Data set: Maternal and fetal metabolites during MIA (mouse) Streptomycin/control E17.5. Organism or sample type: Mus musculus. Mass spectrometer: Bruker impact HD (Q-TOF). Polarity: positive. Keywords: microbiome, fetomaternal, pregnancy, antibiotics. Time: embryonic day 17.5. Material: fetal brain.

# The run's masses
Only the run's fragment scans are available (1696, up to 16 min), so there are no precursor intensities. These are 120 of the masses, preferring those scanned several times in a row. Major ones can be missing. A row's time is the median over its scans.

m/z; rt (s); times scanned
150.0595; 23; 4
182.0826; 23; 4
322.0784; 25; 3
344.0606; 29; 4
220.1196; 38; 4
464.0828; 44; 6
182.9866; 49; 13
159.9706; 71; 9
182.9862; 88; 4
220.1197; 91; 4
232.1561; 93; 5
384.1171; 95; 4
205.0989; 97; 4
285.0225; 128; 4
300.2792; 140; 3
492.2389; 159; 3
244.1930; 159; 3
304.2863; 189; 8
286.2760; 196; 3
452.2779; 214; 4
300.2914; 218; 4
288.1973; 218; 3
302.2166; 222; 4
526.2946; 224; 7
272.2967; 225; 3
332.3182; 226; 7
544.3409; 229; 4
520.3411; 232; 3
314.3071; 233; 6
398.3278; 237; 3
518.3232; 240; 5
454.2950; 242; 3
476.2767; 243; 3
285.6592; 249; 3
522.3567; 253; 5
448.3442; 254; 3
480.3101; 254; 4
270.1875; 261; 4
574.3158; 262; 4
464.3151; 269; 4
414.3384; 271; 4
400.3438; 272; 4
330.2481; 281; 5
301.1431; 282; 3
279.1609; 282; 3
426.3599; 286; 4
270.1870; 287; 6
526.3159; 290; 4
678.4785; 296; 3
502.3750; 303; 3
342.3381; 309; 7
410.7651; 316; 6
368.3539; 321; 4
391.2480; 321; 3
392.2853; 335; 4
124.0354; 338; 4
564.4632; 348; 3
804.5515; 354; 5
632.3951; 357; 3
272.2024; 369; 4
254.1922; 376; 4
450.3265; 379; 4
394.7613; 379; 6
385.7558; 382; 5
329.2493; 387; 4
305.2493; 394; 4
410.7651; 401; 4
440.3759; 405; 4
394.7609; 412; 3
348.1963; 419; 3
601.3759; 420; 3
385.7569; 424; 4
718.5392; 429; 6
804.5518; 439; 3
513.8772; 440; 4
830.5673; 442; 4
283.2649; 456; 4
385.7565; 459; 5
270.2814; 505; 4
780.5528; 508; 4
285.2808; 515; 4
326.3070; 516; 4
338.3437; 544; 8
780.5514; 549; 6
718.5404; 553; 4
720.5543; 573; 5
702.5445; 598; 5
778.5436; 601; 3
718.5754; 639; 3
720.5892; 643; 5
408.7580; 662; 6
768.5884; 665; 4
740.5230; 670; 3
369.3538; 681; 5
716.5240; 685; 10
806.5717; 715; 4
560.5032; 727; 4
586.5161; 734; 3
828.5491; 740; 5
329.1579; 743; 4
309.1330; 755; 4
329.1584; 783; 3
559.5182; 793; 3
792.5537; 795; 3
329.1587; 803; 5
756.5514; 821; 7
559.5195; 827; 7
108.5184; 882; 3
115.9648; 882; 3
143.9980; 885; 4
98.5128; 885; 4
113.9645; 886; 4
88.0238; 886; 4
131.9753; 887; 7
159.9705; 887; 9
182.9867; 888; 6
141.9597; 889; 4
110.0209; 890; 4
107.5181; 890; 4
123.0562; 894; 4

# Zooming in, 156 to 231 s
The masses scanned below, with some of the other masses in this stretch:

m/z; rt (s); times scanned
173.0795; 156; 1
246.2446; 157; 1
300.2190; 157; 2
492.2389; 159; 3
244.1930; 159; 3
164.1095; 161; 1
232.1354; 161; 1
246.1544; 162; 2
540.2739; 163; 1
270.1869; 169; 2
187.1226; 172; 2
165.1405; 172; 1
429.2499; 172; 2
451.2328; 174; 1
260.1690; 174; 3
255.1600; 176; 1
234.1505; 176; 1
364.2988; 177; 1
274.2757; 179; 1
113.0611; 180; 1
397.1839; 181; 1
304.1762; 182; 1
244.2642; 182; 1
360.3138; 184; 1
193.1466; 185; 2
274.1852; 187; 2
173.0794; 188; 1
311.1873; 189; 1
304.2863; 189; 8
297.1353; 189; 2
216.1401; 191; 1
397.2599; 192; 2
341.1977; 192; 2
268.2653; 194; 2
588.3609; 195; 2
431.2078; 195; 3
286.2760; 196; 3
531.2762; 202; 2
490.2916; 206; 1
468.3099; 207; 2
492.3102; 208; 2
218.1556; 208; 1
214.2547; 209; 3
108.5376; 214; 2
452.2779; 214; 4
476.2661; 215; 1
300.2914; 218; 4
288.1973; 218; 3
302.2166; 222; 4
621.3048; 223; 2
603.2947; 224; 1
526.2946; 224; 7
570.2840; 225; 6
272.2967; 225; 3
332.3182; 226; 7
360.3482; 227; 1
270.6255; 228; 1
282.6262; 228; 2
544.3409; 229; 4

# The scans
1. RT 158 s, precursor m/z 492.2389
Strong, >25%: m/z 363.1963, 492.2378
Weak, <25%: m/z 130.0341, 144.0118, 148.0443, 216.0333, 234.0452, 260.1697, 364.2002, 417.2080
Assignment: Ion C21H38N3O8S+, likely [M+H]+ of C21H37N3O8S; structure open. Confidence 0.95.
Peak assignments:
m/z 130.0341 C5H8NOS+
m/z 144.0118 C5H6NO2S+
m/z 148.0443 C5H10NO2S+
m/z 216.0333 C8H10NO4S+
m/z 234.0452 C8H12NO5S+
m/z 260.1697 C13H26NO2S+
m/z 363.1963 C16H31N2O5S+
m/z 417.2080 C19H33N2O6S+ (C2H5NO2 lost)
m/z 492.2378 C21H38N3O8S+ (precursor)

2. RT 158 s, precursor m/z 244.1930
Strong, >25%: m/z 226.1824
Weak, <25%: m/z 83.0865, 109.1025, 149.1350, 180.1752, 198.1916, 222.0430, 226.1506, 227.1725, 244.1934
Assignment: Composition C13H26NO3+; not identified further. Confidence 1.00.
Peak assignments:
m/z 83.0865 C6H11+
m/z 109.1025 C8H13+
m/z 149.1350 C11H17+
m/z 180.1752 C12H22N+ (CH2O2 + H2O lost)
m/z 226.1824 C13H24NO2+ (H2O lost)
m/z 244.1934 C13H26NO3+ (precursor)

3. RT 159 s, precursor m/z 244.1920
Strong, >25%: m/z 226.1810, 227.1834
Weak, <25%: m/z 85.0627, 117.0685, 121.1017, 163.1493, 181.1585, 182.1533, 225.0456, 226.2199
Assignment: Tentatively N-Undecanoylglycine, CCCCCCCCCCC(=O)NCC(=O)O or a related isomer (C13H25NO3, [M+H]+). Confidence 0.51.
Peak assignments:
m/z 121.1017 C9H13+
m/z 163.1493 C12H19+
m/z 181.1585 C12H21O+ (CH5NO2 lost)
m/z 182.1533 C11H20NO+ (C2H6O2 lost)
m/z 226.1810 C13H24NO2+ (H2O lost)

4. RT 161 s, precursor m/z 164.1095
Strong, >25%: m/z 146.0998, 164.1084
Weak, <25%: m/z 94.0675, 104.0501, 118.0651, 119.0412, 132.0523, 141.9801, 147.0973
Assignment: Losses from the precursor: H2O to 146.0998. Fragments with one fitting formula: 94.0675 C6H8N+. Formula: undetermined. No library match.

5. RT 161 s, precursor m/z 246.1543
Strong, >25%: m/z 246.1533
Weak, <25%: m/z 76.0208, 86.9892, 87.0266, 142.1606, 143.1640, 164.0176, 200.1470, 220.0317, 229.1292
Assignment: Tentative composition C12H24NO2S+. Confidence 0.55.
Peak assignments:
m/z 76.0208 C2H6NS+
m/z 86.9892 C3H3OS+
m/z 87.0266 C4H7S+
m/z 142.1606 C9H20N+
m/z 200.1470 C11H22NS+ (CH2O2 lost)
m/z 229.1292 C12H21O2S+ (NH3 lost)
m/z 246.1533 C12H24NO2S+ (precursor)

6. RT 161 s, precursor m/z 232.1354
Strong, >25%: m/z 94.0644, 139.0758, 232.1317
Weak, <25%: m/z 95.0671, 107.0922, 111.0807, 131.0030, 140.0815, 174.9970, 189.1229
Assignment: Ion C14H18NO2+, likely [M+H]+ of C14H17NO2; structure open. Confidence 0.87.
Peak assignments:
m/z 94.0644 C6H8N+
m/z 111.0807 C7H11O+
m/z 139.0758 C8H11O2+ (C6H7N lost)
Chance of each structure for C14H17NO2 [M+H]+:
0.13 6-ethyl-N-phenyl-3,4-dihydro-2H-pyran-5-carboxamide, CCC1=C(C(=O)Nc2ccccc2)CCCO1
0.10 O=C(CC1CCCCC1=O)Nc1ccccc1 (in silico)
0.77 none of these

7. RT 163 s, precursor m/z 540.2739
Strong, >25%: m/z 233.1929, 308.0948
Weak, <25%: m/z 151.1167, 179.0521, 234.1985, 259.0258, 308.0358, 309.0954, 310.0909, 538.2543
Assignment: Ion C26H42N3O7S+, likely [M+H]+ of C26H41N3O7S; structure open. Confidence 0.88.

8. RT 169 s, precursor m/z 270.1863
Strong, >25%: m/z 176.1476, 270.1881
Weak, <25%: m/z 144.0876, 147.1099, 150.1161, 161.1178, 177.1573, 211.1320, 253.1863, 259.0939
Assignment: Composition C18H24NO+; not identified further. A better scan would help confirm this. Some main peaks are unassigned, so the spectrum may be mixed.

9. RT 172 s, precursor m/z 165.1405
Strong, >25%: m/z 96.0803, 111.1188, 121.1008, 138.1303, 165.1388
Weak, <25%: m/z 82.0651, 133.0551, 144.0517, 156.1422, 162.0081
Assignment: Ion C10H17N2+, likely [M+H]+ of C10H16N2; structure open. A better scan would help confirm this. Confidence 0.79.
Peak assignments:
m/z 82.0651 C5H8N+ (C5H9N lost)
m/z 96.0803 C6H10N+ (C4H7N lost)
m/z 111.1188 C8H15+ (C2H2N2 lost)
m/z 121.1008 C9H13+ (CH4N2 lost)
m/z 138.1303 C9H16N+ (HCN lost)
m/z 165.1388 C10H17N2+ (precursor)
Chance of each structure for C10H16N2 [M+H]+:
0.28 2,5-diisocyano-2,5-dimethylhexane, [C-]#[N+]C(C)(C)CCC(C)(C)[N+]#[C-]
0.12 1,8-diisocyanooctane, [C-]#[N+]CCCCCCCC[N+]#[C-]
0.09 2,2,5,5-tetramethylhexanedinitrile, CC(C)(C#N)CCC(C)(C)C#N
0.04 2,5-diisocyano-2,4-dimethylhexane, [C-]#[N+]C(C)C(C)CC(C)(C)[N+]#[C-]
0.47 none of these

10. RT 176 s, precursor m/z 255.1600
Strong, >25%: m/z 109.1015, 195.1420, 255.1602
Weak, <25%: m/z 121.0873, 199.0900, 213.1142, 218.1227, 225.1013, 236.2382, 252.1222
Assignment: Losses from the precursor: C3H6 to 213.1142, C6H10O4 to 109.1015. Formula: undetermined. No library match.

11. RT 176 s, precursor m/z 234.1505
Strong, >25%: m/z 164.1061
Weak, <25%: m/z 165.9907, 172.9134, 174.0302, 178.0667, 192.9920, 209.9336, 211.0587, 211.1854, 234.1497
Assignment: Tentative composition C14H20NO2+. A better scan would help confirm this.

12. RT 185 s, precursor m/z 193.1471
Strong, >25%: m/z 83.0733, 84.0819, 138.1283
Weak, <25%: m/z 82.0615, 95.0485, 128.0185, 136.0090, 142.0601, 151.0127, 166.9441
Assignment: Fragments with one fitting formula: 84.0819 C5H10N+. Commonly read as 84.0819 (lysine or pipecolate immonium), though other structures fit. Formula: undetermined. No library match.

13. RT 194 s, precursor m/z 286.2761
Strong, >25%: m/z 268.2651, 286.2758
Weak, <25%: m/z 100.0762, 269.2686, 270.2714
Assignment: Ion C17H36NO2+, likely [M+H]+ of C17H35NO2; structure open. Confidence 0.92.
Peak assignments:
m/z 268.2651 C17H34NO+ (H2O lost)
m/z 286.2758 C17H36NO2+ (precursor)

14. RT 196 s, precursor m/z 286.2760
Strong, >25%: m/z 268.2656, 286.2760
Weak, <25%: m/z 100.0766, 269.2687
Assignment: Ion C17H36NO2+, likely [M+H]+ of C17H35NO2; structure open. Confidence 0.91.
Peak assignments:
m/z 268.2656 C17H34NO+ (H2O lost)
m/z 286.2760 C17H36NO2+ (precursor)

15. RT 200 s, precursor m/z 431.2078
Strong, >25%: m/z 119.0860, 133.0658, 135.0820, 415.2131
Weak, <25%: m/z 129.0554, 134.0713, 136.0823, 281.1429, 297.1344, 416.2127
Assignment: Tentative composition C24H31O7+. Confidence 0.58.
Peak assignments:
m/z 119.0860 C9H11+
m/z 129.0554 C6H9O3+
m/z 133.0658 C9H9O+
m/z 135.0820 C9H11O+
m/z 281.1429 C15H21O5+
m/z 297.1344 C15H21O6+

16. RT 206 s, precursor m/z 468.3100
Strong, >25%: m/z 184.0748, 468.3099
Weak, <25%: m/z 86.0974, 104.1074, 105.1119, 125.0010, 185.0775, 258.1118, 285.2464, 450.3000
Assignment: LPC 14:0, C22H46NO7P, [M+H]+; lysophosphatidylcholine by its class-specific fragments.
Peak assignments:
m/z 86.0974 C5H12N+
m/z 104.1074 C5H14NO+
m/z 125.0010 C2H6O4P+
m/z 184.0748 C5H15NO4P+
m/z 258.1118 C8H21NO6P+
m/z 285.2464 C17H33O3+
m/z 450.3000 C22H45NO6P+ (H2O lost)
m/z 468.3099 C22H47NO7P+ (precursor)

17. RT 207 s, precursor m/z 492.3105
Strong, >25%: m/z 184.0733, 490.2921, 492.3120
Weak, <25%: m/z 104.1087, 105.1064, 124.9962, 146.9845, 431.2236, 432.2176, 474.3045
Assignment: Probably LPC 16:2, C24H46NO7P, as [M+H]+. Confidence 0.79.
Peak assignments:
m/z 104.1087 C5H14NO+
m/z 146.9845 C4H4O4P+
m/z 184.0733 C5H15NO4P+
m/z 474.3045 C24H45NO6P+ (H2O lost)
m/z 492.3120 C24H47NO7P+ (precursor)

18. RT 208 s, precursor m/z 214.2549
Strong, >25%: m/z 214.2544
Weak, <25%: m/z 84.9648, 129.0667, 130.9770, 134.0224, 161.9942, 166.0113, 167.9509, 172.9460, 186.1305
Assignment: Tentative composition C14H32N+. A better scan would help confirm this.

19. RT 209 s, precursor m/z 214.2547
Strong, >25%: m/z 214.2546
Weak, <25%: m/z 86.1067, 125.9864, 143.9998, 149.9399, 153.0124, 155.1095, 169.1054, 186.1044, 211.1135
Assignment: Tentative composition C14H32N+. A better scan would help confirm this.

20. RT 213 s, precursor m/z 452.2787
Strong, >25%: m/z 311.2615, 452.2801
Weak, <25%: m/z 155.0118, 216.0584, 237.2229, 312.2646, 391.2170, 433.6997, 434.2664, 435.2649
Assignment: Level 3: LPE 16:1 | C21H42NO7P | [M+H]+. Double-bond position and branching are not determined.
Peak assignments:
m/z 155.0118 C3H8O5P+
m/z 237.2229 C16H29O+
m/z 311.2615 C19H35O3+
m/z 434.2664 C21H41NO6P+ (H2O lost)
m/z 452.2801 C21H43NO7P+ (precursor)

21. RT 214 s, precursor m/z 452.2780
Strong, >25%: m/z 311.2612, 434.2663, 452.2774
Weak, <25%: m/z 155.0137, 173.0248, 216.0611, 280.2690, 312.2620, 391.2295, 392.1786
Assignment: [M+H]+ of LPE 16:1, C21H42NO7P (rule-based lipid annotation).
Peak assignments:
m/z 311.2612 C19H35O3+
m/z 391.2295 C19H36O6P+ (C2H7NO lost)
m/z 434.2663 C21H41NO6P+ (H2O lost)
m/z 452.2774 C21H43NO7P+ (precursor)

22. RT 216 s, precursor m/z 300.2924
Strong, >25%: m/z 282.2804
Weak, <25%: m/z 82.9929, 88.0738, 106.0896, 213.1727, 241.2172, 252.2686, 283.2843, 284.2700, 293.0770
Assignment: Ion C18H38NO2+, likely [M+H]+ of C18H37NO2; structure open. Confidence 0.79.
Peak assignments:
m/z 241.2172 C15H29O2+ (C3H9N lost)
m/z 252.2686 C17H34N+ (CH4O2 lost)
m/z 282.2804 C18H36NO+ (H2O lost)

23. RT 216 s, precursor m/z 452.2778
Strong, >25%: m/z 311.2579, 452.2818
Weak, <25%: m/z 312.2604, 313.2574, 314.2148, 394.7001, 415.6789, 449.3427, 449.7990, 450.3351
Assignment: LPE 16:1, C21H42NO7P, [M+H]+; lysophosphatidylethanolamine by its class-specific fragments.
Peak assignments:
m/z 311.2579 C19H35O3+
m/z 452.2818 C21H43NO7P+ (precursor)

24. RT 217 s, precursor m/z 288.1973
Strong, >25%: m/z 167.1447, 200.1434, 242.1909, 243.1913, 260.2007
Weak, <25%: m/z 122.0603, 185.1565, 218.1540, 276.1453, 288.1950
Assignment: Composition C18H26NO2+; not identified further. Confidence 0.99.
Peak assignments:
m/z 122.0603 C7H8NO+
m/z 167.1447 C11H19O+
m/z 185.1565 C11H21O2+
m/z 200.1434 C14H18N+ (C4H8O2 lost)
m/z 218.1540 C14H20NO+ (C4H6O lost)
m/z 242.1909 C17H24N+ (CH2O2 lost)
m/z 260.2007 C17H26NO+ (CO lost)
m/z 288.1950 C18H26NO2+ (precursor)

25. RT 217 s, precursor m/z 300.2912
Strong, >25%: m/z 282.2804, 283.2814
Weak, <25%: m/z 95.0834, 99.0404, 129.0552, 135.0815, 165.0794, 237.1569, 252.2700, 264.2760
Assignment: Composition C18H38NO2+; not identified further.

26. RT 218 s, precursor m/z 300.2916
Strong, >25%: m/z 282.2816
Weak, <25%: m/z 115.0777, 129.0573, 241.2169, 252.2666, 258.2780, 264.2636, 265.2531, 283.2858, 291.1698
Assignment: Ion C18H38NO2+, likely [M+H]+ of C18H37NO2; structure open. Confidence 0.90.
Peak assignments:
m/z 115.0777 C6H11O2+
m/z 241.2169 C15H29O2+ (C3H9N lost)
m/z 258.2780 C16H36NO+ (C2H2O lost)
m/z 265.2531 C18H33O+ (H2O + NH3 lost)
m/z 282.2816 C18H36NO+ (H2O lost)

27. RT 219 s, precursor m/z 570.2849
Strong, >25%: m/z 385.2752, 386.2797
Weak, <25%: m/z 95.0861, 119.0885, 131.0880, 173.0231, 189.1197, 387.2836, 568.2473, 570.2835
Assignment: Composition C28H45NO9P+; not identified further. Confidence 1.00.
Peak assignments:
m/z 131.0880 C10H11+
m/z 570.2835 C28H45NO9P+ (precursor)

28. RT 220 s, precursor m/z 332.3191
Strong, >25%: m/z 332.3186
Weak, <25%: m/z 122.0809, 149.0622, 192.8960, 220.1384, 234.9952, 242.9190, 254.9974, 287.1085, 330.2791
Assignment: Tentative composition C19H42NO3+. A better scan would help confirm this.

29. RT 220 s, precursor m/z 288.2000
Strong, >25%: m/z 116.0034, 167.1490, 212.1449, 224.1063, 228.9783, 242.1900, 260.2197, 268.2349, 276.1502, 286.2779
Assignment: Formula: undetermined. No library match.

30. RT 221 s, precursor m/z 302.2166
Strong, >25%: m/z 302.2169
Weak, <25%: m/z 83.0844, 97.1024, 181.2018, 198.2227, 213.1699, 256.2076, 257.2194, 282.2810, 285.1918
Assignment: Ion C16H32NO2S+, likely [M+H]+ of C16H31NO2S; structure open. A better scan would help confirm this. Confidence 0.85.
Peak assignments:
m/z 83.0844 C6H11+
m/z 97.1024 C7H13+
m/z 198.2227 C13H28N+
m/z 213.1699 C13H25S+ (C3H7NO2 lost)
m/z 285.1918 C16H29O2S+ (NH3 lost)
m/z 302.2169 C16H32NO2S+ (precursor)
Chance of each structure for C16H31NO2S [M+H]+:
0.39 2-dodecyl-1,3-thiazolidine-4-carboxylic acid, CCCCCCCCCCCCC1NC(C(=O)O)CS1
0.61 none of these

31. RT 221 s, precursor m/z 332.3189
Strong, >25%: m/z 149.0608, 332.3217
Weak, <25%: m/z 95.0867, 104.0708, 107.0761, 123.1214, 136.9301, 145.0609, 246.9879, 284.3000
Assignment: Tentative composition C19H42NO3+. A better scan would help confirm this.

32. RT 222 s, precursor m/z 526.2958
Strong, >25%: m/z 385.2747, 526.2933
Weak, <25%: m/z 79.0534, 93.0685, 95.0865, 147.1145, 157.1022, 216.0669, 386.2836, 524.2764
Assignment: Level 3: LPE 22:6 | C27H44NO7P | [M+H]+.
Peak assignments:
m/z 386.2836 C21H41NO3P+
m/z 526.2933 C27H45NO7P+ (precursor)

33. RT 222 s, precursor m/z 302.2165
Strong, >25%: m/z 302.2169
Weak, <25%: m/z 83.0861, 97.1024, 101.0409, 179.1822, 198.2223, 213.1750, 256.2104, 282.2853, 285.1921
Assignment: Tentative composition C16H32NO2S+. Confidence 0.76.
Peak assignments:
m/z 83.0861 C6H11+
m/z 97.1024 C7H13+
m/z 179.1822 C13H23+
m/z 198.2223 C13H28N+
m/z 256.2104 C15H30NS+ (CH2O2 lost)
m/z 285.1921 C16H29O2S+ (NH3 lost)
m/z 302.2169 C16H32NO2S+ (precursor)

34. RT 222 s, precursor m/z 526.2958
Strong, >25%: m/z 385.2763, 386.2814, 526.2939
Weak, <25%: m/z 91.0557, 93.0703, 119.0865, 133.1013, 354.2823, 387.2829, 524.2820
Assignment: Fragments are those of a lysophosphatidylethanolamine. Mass fits LPE 22:6, C27H44NO7P, as [M+H]+. The chain is known only by its carbons and double bonds.
Peak assignments:
m/z 91.0557 C7H7+
m/z 93.0703 C7H9+
m/z 385.2763 C25H37O3+
m/z 526.2939 C27H45NO7P+ (precursor)

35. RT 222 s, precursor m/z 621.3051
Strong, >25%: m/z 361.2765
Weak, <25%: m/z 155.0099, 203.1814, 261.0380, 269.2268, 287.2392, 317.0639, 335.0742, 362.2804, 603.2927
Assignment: Probably LPI 20:4, C29H49O12P, as [M+H]+. Confidence 0.86.
Peak assignments:
m/z 155.0099 C3H8O5P+
m/z 203.1814 C15H23+
m/z 269.2268 C20H29+
m/z 287.2392 C20H31O+
m/z 361.2765 C23H37O3+
m/z 603.2927 C29H48O11P+ (H2O lost)

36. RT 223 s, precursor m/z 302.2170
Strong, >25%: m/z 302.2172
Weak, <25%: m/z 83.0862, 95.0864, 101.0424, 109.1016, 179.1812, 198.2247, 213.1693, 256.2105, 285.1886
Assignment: Tentatively 2-dodecyl-1,3-thiazolidine-4-carboxylic acid, CCCCCCCCCCCCC1NC(C(=O)O)CS1 or a related isomer (C16H31NO2S, [M+H]+). Confidence 0.52.
Peak assignments:
m/z 83.0862 C6H11+
m/z 95.0864 C7H11+
m/z 101.0424 C5H9S+
m/z 109.1016 C8H13+
m/z 179.1812 C13H23+
m/z 198.2247 C13H28N+
m/z 213.1693 C13H25S+ (C3H7NO2 lost)
m/z 256.2105 C15H30NS+ (CH2O2 lost)
m/z 285.1886 C16H29O2S+ (NH3 lost)
m/z 302.2172 C16H32NO2S+ (precursor)
Chance of each structure for C16H31NO2S [M+H]+:
0.36 2-dodecyl-1,3-thiazolidine-4-carboxylic acid, CCCCCCCCCCCCC1NC(C(=O)O)CS1
0.64 none of these

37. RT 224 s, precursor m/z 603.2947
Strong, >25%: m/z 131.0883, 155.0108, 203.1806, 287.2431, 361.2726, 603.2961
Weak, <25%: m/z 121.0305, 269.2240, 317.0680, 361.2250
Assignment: Comes out with scan 35, and together they fit one molecule, C29H49O12P, as [M+H]+ there and [M+H-H2O]+ here. Going by this scan only: Formula: undetermined. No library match.

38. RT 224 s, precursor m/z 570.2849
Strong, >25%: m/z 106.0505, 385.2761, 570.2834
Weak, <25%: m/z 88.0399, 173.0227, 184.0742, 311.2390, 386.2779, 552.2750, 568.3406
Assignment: Probably LPS 22:6, C28H44NO9P, as [M+H]+. Confidence 0.89.
Peak assignments:
m/z 88.0399 C3H6NO2+
m/z 106.0505 C3H8NO3+
m/z 184.0742 C5H15NO4P+
m/z 552.2750 C28H43NO8P+ (H2O lost)
m/z 570.2834 C28H45NO9P+ (precursor)

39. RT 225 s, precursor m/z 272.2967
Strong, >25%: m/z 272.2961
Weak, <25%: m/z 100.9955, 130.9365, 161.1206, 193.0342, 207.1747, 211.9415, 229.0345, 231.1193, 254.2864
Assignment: Tentative composition C17H38NO+. A better scan would help confirm this.

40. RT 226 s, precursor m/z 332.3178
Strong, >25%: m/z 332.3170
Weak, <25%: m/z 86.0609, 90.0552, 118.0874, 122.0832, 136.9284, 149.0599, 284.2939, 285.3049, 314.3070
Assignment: Ion C19H42NO3+, likely [M+H]+ of C19H41NO3; structure open. Confidence 0.73.
Peak assignments:
m/z 86.0609 C4H8NO+
m/z 90.0552 C3H8NO2+
m/z 118.0874 C5H12NO2+
m/z 122.0832 C4H12NO3+
m/z 284.2939 C18H38NO+ (CH4O2 lost)
m/z 314.3070 C19H40NO2+ (H2O lost)
m/z 332.3170 C19H42NO3+ (precursor)
Chance of each structure for C19H41NO3 [M+H]+:
0.20 CCCCCCCCCCCCCCC[N+]([O-])(CCO)CCO (in silico)
0.80 none of these

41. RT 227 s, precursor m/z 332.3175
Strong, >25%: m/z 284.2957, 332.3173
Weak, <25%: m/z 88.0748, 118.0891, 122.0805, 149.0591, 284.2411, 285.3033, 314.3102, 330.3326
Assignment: Tentative composition C19H42NO3+. A better scan would help confirm this. Confidence 0.79.
Peak assignments:
m/z 88.0748 C4H10NO+
m/z 122.0805 C4H12NO3+
m/z 284.2957 C18H38NO+ (CH4O2 lost)
m/z 314.3102 C19H40NO2+ (H2O lost)
m/z 332.3173 C19H42NO3+ (precursor)

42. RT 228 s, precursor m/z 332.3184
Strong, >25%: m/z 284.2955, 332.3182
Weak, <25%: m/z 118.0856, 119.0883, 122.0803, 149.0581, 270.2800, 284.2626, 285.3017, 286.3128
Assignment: Ion C19H42NO3+, likely [M+H]+ of C19H41NO3; structure open. Confidence 0.74.
Peak assignments:
m/z 118.0856 C5H12NO2+
m/z 122.0803 C4H12NO3+
m/z 270.2800 C17H36NO+ (C2H6O2 lost)
m/z 284.2626 C17H34NO2+
m/z 284.2955 C18H38NO+ (CH4O2 lost)
m/z 286.3128 C18H40NO+ (CH2O2 lost)
m/z 332.3182 C19H42NO3+ (precursor)
Chance of each structure for C19H41NO3 [M+H]+:
0.20 CCCCCCCCCCCCCCC[N+]([O-])(CCO)CCO (in silico)
0.80 none of these

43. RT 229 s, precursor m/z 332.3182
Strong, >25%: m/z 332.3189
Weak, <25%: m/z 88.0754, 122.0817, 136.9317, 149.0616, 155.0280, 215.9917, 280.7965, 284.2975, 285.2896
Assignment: Tentative composition C19H42NO3+. A better scan would help confirm this. Confidence 0.77.
Peak assignments:
m/z 88.0754 C4H10NO+
m/z 122.0817 C4H12NO3+
m/z 284.2975 C18H38NO+ (CH4O2 lost)
m/z 332.3189 C19H42NO3+ (precursor)

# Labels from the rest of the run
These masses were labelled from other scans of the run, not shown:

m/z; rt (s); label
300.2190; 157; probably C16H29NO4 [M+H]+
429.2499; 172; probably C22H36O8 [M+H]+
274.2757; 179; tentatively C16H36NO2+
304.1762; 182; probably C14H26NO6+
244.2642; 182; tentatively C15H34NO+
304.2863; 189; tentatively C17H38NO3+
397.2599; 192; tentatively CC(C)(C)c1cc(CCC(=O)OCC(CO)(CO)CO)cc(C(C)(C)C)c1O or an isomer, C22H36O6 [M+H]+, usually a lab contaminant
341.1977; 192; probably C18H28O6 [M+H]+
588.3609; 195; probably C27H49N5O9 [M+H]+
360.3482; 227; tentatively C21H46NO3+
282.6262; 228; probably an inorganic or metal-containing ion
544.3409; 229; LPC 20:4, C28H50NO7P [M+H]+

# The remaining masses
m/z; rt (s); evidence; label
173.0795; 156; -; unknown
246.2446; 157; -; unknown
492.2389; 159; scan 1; probably C21H37N3O8S [M+H]+
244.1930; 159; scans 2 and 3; tentatively N-Undecanoylglycine or an isomer, C13H25NO3 [M+H]+
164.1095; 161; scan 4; unknown
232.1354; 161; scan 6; probably C14H17NO2 [M+H]+
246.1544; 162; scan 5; tentatively C12H24NO2S+
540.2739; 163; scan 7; probably C26H41N3O7S [M+H]+
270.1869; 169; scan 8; probably C18H24NO+ (the spectrum may be mixed)
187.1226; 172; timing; probably [M+Na]+ of the molecule that gives 165.1405 (C10H16N2)
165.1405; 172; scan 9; probably C10H16N2 [M+H]+
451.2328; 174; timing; probably [M+Na]+ of the molecule that gives 429.2499 (C22H36O8)
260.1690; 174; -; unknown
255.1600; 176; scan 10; unknown
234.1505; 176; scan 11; tentatively C14H20NO2+
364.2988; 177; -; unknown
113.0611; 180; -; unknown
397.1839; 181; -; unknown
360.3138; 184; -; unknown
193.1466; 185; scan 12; unknown
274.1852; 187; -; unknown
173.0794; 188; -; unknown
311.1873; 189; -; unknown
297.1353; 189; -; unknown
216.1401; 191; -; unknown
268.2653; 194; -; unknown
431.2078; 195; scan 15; tentatively C24H31O7+
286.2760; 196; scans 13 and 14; probably C17H35NO2 [M+H]+
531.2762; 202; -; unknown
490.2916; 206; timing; probably [M+Na]+ of the molecule that gives 468.3099 (LPC 14:0)
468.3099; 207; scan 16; LPC 14:0, C22H46NO7P [M+H]+
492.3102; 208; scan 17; likely LPC 16:2, C24H46NO7P [M+H]+
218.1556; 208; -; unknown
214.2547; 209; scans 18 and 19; tentatively C14H32N+
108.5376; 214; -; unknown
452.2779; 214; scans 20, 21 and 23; LPE 16:1, C21H42NO7P [M+H]+
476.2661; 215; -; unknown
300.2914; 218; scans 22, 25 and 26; probably C18H37NO2 [M+H]+
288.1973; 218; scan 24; C18H26NO2+
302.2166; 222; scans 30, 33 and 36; tentatively 2-dodecyl-1,3-thiazolidine-4-carboxylic acid or an isomer, C16H31NO2S [M+H]+
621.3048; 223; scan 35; likely LPI 20:4, C29H49O12P [M+H]+
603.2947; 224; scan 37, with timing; probably [M+H-H2O]+ of the molecule that gives 621.3048 (likely LPI 20:4)
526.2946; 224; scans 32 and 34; LPE 22:6, C27H44NO7P [M+H]+
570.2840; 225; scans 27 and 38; likely LPS 22:6, C28H44NO9P [M+H]+
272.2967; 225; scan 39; tentatively C17H38NO+
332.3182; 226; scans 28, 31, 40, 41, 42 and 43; probably C19H41NO3 [M+H]+
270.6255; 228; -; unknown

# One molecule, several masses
- At 172 s, 2 masses probably come from one molecule, C10H16N2: 165.1405 [M+H]+ and 187.1226 [M+Na]+.
- At 172 s, 2 masses probably come from one molecule, C22H36O8: 429.2499 [M+H]+ and 451.2328 [M+Na]+.
- At 207 s, 2 masses probably come from one molecule, LPC 14:0 (C22H46NO7P): 468.3099 [M+H]+ and 490.2916 [M+Na]+.
- At 223 s, 2 masses probably come from one molecule, likely LPI 20:4 (C29H49O12P): 621.3048 [M+H]+ and 603.2947 [M+H-H2O]+.